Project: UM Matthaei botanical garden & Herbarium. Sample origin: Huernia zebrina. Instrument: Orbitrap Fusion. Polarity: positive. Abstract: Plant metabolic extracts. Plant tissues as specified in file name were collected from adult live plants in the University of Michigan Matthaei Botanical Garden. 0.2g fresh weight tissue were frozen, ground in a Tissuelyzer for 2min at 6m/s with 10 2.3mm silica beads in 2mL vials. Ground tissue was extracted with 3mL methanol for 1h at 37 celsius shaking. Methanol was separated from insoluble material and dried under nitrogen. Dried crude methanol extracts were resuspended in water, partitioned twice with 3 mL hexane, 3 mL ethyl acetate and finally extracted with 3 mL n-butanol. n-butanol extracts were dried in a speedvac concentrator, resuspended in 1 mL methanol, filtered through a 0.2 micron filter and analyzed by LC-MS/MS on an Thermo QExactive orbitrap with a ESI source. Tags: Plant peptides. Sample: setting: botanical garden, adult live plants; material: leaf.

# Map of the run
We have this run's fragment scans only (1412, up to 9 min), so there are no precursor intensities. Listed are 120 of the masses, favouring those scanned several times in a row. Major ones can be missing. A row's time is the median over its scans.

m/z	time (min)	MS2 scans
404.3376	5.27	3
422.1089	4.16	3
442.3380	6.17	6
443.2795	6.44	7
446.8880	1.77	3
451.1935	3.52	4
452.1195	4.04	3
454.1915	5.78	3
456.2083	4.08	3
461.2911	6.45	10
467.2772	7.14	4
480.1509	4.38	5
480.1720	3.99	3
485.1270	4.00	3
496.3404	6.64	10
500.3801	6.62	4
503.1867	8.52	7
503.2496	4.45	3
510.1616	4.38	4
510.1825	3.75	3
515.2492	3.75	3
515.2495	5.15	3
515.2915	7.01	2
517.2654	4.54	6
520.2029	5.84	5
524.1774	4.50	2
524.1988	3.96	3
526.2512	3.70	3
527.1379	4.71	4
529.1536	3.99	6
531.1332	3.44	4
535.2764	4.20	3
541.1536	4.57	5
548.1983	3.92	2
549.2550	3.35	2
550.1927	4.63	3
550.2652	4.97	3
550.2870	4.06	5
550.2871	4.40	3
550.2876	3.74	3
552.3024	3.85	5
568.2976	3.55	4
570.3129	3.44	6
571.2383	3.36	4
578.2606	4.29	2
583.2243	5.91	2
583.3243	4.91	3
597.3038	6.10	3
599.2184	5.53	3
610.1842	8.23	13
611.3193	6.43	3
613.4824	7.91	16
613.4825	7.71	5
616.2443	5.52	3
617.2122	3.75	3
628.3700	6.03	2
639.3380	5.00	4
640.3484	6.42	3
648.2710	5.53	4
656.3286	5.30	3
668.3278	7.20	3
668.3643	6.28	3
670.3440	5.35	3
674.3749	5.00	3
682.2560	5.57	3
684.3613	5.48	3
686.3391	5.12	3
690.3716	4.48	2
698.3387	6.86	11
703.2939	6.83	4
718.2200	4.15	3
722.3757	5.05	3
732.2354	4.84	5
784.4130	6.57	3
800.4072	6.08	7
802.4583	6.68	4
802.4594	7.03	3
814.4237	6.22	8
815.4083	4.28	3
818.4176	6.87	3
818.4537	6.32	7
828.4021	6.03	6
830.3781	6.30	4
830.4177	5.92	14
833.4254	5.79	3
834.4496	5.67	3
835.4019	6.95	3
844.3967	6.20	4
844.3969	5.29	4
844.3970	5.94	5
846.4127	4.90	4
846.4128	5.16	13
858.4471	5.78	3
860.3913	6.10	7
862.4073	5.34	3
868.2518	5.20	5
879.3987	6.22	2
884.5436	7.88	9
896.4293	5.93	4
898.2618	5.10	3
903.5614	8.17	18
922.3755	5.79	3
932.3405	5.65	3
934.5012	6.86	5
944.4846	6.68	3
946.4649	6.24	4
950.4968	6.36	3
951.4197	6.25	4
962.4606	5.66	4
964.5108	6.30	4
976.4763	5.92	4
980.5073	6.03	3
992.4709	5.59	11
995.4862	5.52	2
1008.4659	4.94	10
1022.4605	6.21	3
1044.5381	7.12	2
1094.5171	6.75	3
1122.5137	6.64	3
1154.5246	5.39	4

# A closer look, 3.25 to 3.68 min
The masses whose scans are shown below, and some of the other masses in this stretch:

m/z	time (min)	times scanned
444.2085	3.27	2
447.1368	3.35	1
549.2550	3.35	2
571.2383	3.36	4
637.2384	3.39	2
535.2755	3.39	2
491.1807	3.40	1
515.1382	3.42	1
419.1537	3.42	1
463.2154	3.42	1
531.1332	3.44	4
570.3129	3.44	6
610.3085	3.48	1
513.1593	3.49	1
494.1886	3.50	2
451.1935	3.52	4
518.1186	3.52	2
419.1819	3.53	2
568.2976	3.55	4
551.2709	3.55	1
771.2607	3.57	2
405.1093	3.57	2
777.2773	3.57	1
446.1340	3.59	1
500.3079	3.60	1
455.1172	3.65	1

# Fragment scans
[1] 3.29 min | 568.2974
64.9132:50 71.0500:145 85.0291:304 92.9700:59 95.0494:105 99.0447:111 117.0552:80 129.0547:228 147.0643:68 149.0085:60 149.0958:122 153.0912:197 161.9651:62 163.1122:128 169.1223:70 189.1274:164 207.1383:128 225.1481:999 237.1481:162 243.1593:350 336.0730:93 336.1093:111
Ion C25H46NO13+, likely [M+NH4]+ of C25H42O13; structure open. Estimated probability 0.72.
Peak formulas, by exact mass: 71.0500: C4H7O+ | 85.0291: C4H5O2+ | 95.0494: C6H7O+ | 99.0447: C5H7O2+ | 117.0552: C5H9O3+ | 129.0547: C6H9O3+ | 149.0085: C4H5O6+ | 149.0958: C10H13O+ | 153.0912: C9H13O2+ | 163.1122: C11H15O+ | 169.1223: C10H17O2+ | 189.1274: C13H17O+ | 207.1383: C13H19O2+ | 225.1481: C13H21O3+ | 237.1481: C14H21O3+ | 243.1593: C13H23O4+

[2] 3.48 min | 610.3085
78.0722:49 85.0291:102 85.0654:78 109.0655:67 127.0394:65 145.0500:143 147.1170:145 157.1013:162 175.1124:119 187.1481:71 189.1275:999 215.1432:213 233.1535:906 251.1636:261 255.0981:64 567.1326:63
Candidate ion formulas, none certain: C27H48NO14+, score 0.53. If C27H48NO14+: assigned ions: 251.1636 C15H23O3+, 233.1535 C15H21O2+, 215.1432 C15H19O+, 189.1275 C13H17O+, 187.1481 C14H19+, 175.1124 C12H15O+, 157.1013 C12H13+, 147.1170 C11H15+, 109.0655 C7H9O+, 85.0654 C5H9O+, 85.0291 C4H5O2+.

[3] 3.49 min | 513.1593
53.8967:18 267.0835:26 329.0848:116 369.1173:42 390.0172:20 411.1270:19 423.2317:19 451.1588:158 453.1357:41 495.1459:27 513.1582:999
Ion C21H30NaO13+, likely [M+Na]+ of C21H30O13; structure open. Estimated probability 0.96.
Peak formulas, by exact mass: 267.0835: C11H16NaO6+ | 329.0848: C12H18NaO9+ loss of C9H12O4 | 451.1588: C20H28NaO10+ loss of CH2O3 | 453.1357: C19H26NaO11+ loss of C2H4O2 | 495.1459: C21H28NaO12+ loss of H2O | 513.1582: precursor
Possible structures for C21H30O13 [M+Na]+ (probability): COc1cc(OC2OC(COC(=O)CC(C)(O)CC(=O)O)C(O)C(O)C2O)cc(OC)c1OC (in silico): 0.12 | something else: 0.88

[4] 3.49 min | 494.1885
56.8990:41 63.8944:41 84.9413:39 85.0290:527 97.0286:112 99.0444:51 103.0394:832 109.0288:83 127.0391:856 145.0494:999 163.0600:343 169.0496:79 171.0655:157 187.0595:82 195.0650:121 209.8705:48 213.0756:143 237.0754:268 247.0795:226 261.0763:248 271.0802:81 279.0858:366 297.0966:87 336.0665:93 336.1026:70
Ion C20H32NO13+, likely [M+NH4]+ of C20H28O13; structure open. Estimated probability 0.99.
Peak formulas, by exact mass: 85.0290: C4H5O2+ | 97.0286: C5H5O2+ | 99.0444: C5H7O2+ | 103.0394: C4H7O3+ | 109.0288: C6H5O2+ | 163.0600: C6H11O5+ | 169.0496: C8H9O4+ | 171.0655: C8H11O4+ | 187.0595: C8H11O5+ | 195.0650: C10H11O4+ | 213.0756: C10H13O5+ | 237.0754: C12H13O5+ | 261.0763: C14H13O5+ | 271.0802: C12H15O7+ | 297.0966: C14H17O7+ loss of C6H15NO6

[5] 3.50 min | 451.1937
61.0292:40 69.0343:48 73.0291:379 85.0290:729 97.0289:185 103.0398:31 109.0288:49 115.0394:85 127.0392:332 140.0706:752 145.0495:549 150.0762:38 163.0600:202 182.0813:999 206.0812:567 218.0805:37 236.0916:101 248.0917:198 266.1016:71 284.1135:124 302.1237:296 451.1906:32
Ion C18H31N2O11+, likely [M+NH4]+ of C18H27NO11; structure open. Estimated probability 0.96.
Peak formulas, by exact mass: 61.0292: C2H5O2+ | 69.0343: C4H5O+ | 73.0291: C3H5O2+ | 85.0290: C4H5O2+ | 97.0289: C5H5O2+ | 109.0288: C6H5O2+ | 115.0394: C5H7O3+ | 140.0706: C7H10NO2+ | 163.0600: C6H11O5+ | 182.0813: C9H12NO3+ | 206.0812: C11H12NO3+ | 236.0916: C12H14NO4+ | 248.0917: C13H14NO4+ | 284.1135: C13H18NO6+ loss of C5H13NO5 | 302.1237: C13H20NO7+ loss of C5H11NO4 | 451.1906: precursor

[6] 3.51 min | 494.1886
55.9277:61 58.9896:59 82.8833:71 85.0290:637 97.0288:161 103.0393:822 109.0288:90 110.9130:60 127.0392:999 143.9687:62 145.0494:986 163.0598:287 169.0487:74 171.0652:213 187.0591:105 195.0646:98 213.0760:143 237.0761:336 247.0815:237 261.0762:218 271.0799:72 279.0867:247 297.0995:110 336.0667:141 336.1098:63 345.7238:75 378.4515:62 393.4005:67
Ion C20H32NO13+, likely [M+NH4]+ of C20H28O13; structure open. Estimated probability 0.98.
Peak formulas, by exact mass: 85.0290: C4H5O2+ | 97.0288: C5H5O2+ | 103.0393: C4H7O3+ | 109.0288: C6H5O2+ | 163.0598: C6H11O5+ | 169.0487: C8H9O4+ | 171.0652: C8H11O4+ | 195.0646: C10H11O4+ | 213.0760: C10H13O5+ | 237.0761: C12H13O5+ | 247.0815: C10H15O7+ | 261.0762: C14H13O5+ | 297.0995: C17H15NO4+•

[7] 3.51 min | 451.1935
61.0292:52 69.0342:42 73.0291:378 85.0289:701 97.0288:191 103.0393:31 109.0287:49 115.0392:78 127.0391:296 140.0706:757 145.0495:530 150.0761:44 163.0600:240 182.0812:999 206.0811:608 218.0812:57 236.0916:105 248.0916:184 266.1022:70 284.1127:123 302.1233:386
Ion C18H31N2O11+, likely [M+NH4]+ of C18H27NO11; structure open. Estimated probability 0.96.
Peak formulas, by exact mass: 61.0292: C2H5O2+ | 69.0342: C4H5O+ | 73.0291: C3H5O2+ | 85.0289: C4H5O2+ | 97.0288: C5H5O2+ | 109.0287: C6H5O2+ | 115.0392: C5H7O3+ | 140.0706: C7H10NO2+ | 150.0761: C5H12NO4+ | 163.0600: C6H11O5+ | 182.0812: C9H12NO3+ | 206.0811: C11H12NO3+ | 218.0812: C12H12NO3+ | 236.0916: C12H14NO4+ | 248.0916: C13H14NO4+ | 284.1127: C13H18NO6+ loss of C5H13NO5 | 302.1233: C13H20NO7+ loss of C5H11NO4

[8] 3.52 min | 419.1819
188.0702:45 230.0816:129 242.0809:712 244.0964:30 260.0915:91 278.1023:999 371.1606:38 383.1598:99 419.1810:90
Candidate ion formulas, none certain: C21H27N2O7+, score 0.47.

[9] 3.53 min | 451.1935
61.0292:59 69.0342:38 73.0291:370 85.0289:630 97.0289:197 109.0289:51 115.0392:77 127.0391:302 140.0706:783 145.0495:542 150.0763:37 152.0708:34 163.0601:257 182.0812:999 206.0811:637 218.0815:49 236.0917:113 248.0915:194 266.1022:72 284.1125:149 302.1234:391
Ion C18H31N2O11+, likely [M+NH4]+ of C18H27NO11; structure open. Estimated probability 0.96.
Peak formulas, by exact mass: 61.0292: C2H5O2+ | 73.0291: C3H5O2+ | 85.0289: C4H5O2+ | 97.0289: C5H5O2+ | 109.0289: C6H5O2+ | 115.0392: C5H7O3+ | 140.0706: C7H10NO2+ | 163.0601: C6H11O5+ | 182.0812: C9H12NO3+ | 206.0811: C11H12NO3+ | 218.0815: C12H12NO3+ | 236.0917: C12H14NO4+ | 248.0915: C13H14NO4+ | 284.1125: C13H18NO6+ loss of C5H13NO5 | 302.1234: C13H20NO7+ loss of C5H11NO4

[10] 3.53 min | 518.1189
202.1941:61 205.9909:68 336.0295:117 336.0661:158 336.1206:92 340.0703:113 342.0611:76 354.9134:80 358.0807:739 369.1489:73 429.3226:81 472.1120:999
Candidate ion formulas, none certain: C26H20N3O9+, score 0.22.

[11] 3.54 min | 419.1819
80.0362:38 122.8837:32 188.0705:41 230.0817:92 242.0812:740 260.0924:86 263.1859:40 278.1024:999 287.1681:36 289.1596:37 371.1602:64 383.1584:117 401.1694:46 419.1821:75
Unknown.

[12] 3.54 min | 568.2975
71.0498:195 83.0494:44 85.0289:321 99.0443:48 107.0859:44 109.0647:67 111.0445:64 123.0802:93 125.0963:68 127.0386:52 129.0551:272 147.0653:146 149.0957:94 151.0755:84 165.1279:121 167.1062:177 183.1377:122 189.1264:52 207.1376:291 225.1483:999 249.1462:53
Ion C25H46NO13+, likely [M+NH4]+ of C25H42O13; structure open. Estimated probability 0.80.
Peak formulas, by exact mass: 71.0498: C4H7O+ | 83.0494: C5H7O+ | 85.0289: C4H5O2+ | 99.0443: C5H7O2+ | 107.0859: C8H11+ | 109.0647: C7H9O+ | 111.0445: C6H7O2+ | 123.0802: C8H11O+ | 125.0963: C8H13O+ | 129.0551: C6H9O3+ | 147.0653: C6H11O4+ | 149.0957: C10H13O+ | 151.0755: C9H11O2+ | 165.1279: C11H17O+ | 167.1062: C10H15O2+ | 183.1377: C11H19O2+ | 207.1376: C13H19O2+ | 225.1483: C13H21O3+

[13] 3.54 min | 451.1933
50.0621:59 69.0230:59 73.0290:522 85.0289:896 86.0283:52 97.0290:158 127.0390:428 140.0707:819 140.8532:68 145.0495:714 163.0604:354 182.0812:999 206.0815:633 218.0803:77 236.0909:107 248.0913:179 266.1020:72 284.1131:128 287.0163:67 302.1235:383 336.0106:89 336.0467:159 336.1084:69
Ion C18H31N2O11+, likely [M+NH4]+ of C18H27NO11; structure open. Estimated probability 0.95.
Peak formulas, by exact mass: 73.0290: C3H5O2+ | 85.0289: C4H5O2+ | 97.0290: C5H5O2+ | 140.0707: C7H10NO2+ | 163.0604: C6H11O5+ | 182.0812: C9H12NO3+ | 206.0815: C11H12NO3+ | 218.0803: C12H12NO3+ | 236.0909: C12H14NO4+ | 248.0913: C13H14NO4+ | 284.1131: C13H18NO6+ loss of C5H13NO5 | 302.1235: C13H20NO7+ loss of C5H11NO4 | 336.1084: C16H18NO7+

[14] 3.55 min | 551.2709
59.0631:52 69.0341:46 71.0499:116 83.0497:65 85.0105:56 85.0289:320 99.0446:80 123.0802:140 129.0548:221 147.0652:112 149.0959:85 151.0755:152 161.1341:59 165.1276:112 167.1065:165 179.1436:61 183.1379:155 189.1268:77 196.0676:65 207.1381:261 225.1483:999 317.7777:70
This mass peaks at the same time as that of scan 1, and together they fit one molecule, C25H42O13, as [M+NH4]+ there and [M+H]+ here. So this ion is probably C25H43O13+.
Peak formulas, by exact mass: 69.0341: C4H5O+ | 71.0499: C4H7O+ | 83.0497: C5H7O+ | 85.0289: C4H5O2+ | 99.0446: C5H7O2+ | 123.0802: C8H11O+ | 129.0548: C6H9O3+ | 147.0652: C6H11O4+ | 149.0959: C10H13O+ | 151.0755: C9H11O2+ | 165.1276: C11H17O+ | 167.1065: C10H15O2+ | 179.1436: C12H19O+ | 183.1379: C11H19O2+ | 189.1268: C13H17O+ | 207.1381: C13H19O2+ | 225.1483: C13H21O3+

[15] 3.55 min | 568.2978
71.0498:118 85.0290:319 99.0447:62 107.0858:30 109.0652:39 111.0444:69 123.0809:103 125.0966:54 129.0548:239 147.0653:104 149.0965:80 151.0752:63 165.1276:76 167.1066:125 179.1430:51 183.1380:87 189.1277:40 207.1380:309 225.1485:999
Ion C25H46NO13+, likely [M+NH4]+ of C25H42O13; structure open. Estimated probability 0.80.
Peak formulas, by exact mass: 71.0498: C4H7O+ | 85.0290: C4H5O2+ | 99.0447: C5H7O2+ | 111.0444: C6H7O2+ | 123.0809: C8H11O+ | 125.0966: C8H13O+ | 129.0548: C6H9O3+ | 147.0653: C6H11O4+ | 149.0965: C10H13O+ | 151.0752: C9H11O2+ | 165.1276: C11H17O+ | 167.1066: C10H15O2+ | 179.1430: C12H19O+ | 183.1380: C11H19O2+ | 189.1277: C13H17O+ | 207.1380: C13H19O2+ | 225.1485: C13H21O3+

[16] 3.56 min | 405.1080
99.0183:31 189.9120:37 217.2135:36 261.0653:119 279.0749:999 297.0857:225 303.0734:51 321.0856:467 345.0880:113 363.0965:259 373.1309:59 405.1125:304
Precursor loses C2H2O to 363.0965, C2H4O2 to 345.0880. Candidate ion formulas, none certain: C14H21N4O8S+, score 0.14.

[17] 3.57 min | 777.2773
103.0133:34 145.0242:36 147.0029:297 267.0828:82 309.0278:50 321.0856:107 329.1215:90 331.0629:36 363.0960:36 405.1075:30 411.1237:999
Tentative composition C34H49O20+. A better scan would help confirm this. Estimated probability 0.51.
Peak formulas, by exact mass: 411.1237: C26H19O5+

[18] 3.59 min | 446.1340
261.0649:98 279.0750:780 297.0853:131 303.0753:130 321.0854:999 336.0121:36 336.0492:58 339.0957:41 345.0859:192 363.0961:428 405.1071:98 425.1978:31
No annotation.

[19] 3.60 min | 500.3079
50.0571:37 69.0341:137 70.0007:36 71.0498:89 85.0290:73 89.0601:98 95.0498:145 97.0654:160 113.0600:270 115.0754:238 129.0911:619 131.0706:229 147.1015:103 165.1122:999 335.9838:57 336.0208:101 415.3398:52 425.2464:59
Ion C22H46NO11+, likely [M+NH4]+ of C22H42O11; structure open. Estimated probability 0.98.
Peak formulas, by exact mass: 69.0341: C4H5O+ | 71.0498: C4H7O+ | 85.0290: C4H5O2+ | 89.0601: C4H9O2+ | 95.0498: C6H7O+ | 97.0654: C6H9O+ | 113.0600: C6H9O2+ | 115.0754: C6H11O2+ | 129.0911: C7H13O2+ | 131.0706: C6H11O3+ | 147.1015: C7H15O3+ | 165.1122: C7H17O4+

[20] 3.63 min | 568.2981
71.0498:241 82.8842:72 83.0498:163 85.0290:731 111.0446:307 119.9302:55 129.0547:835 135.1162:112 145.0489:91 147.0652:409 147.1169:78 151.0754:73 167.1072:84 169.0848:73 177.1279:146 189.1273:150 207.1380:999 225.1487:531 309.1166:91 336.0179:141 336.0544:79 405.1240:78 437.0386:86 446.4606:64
Ion C25H46NO13+, likely [M+NH4]+ of C25H42O13; structure open. Estimated probability 0.77.
Peak formulas, by exact mass: 71.0498: C4H7O+ | 83.0498: C5H7O+ | 85.0290: C4H5O2+ | 111.0446: C6H7O2+ | 129.0547: C6H9O3+ | 135.1162: C10H15+ | 147.0652: C6H11O4+ | 147.1169: C11H15+ | 151.0754: C9H11O2+ | 167.1072: C10H15O2+ | 177.1279: C12H17O+ | 189.1273: C13H17O+ | 207.1380: C13H19O2+ | 225.1487: C13H21O3+

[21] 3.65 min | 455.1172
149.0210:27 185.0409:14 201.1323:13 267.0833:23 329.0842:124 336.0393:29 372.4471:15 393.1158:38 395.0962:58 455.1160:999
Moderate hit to Licoagroside B, o1ccc(=O)c(OC2OC(COC(=O)CC(C)(O)CC(=O)O)C(O)C(O)C2O)c1C; C18H24O12 as [M+Na]+. The formula is firmer than the structure.
Peak formulas, by exact mass: 149.0210: C6H6NaO3+ | 267.0833: C11H16NaO6+ loss of C7H8O6 | 329.0842: C12H18NaO9+ loss of C6H6O3 | 393.1158: C17H22NaO9+ loss of CH2O3 | 395.0962: C16H20NaO10+ loss of C2H4O2 | 455.1160: precursor

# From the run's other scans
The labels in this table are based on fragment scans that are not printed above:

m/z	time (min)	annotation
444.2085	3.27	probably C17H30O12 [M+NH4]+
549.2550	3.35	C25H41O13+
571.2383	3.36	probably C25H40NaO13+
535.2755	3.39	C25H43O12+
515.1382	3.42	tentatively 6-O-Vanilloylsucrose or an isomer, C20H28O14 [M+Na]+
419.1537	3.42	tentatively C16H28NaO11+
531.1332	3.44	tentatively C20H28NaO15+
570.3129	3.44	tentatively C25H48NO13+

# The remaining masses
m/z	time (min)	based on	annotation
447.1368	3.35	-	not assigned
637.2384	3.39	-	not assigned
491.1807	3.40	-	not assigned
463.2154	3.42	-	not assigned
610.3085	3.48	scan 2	not assigned
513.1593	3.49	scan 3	probably C21H30O13 [M+Na]+
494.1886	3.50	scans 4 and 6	probably C20H28O13 [M+NH4]+
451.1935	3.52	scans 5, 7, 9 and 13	probably C18H27NO11 [M+NH4]+
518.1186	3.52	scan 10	not assigned
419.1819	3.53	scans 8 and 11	not assigned
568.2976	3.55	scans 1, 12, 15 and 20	probably C25H42O13 [M+NH4]+
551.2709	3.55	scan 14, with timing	probably [M+H]+ of the molecule that gives 568.2976 (C25H42O13)
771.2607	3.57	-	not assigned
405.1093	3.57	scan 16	not assigned
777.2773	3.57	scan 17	tentatively C34H49O20+
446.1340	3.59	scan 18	not assigned
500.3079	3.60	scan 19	probably C22H42O11 [M+NH4]+
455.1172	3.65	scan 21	tentatively Licoagroside B or an isomer, C18H24O12 [M+Na]+

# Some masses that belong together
- At 3.55 min, 2 masses probably come from one molecule, C25H42O13: 568.2976 [M+NH4]+ and 551.2709 [M+H]+.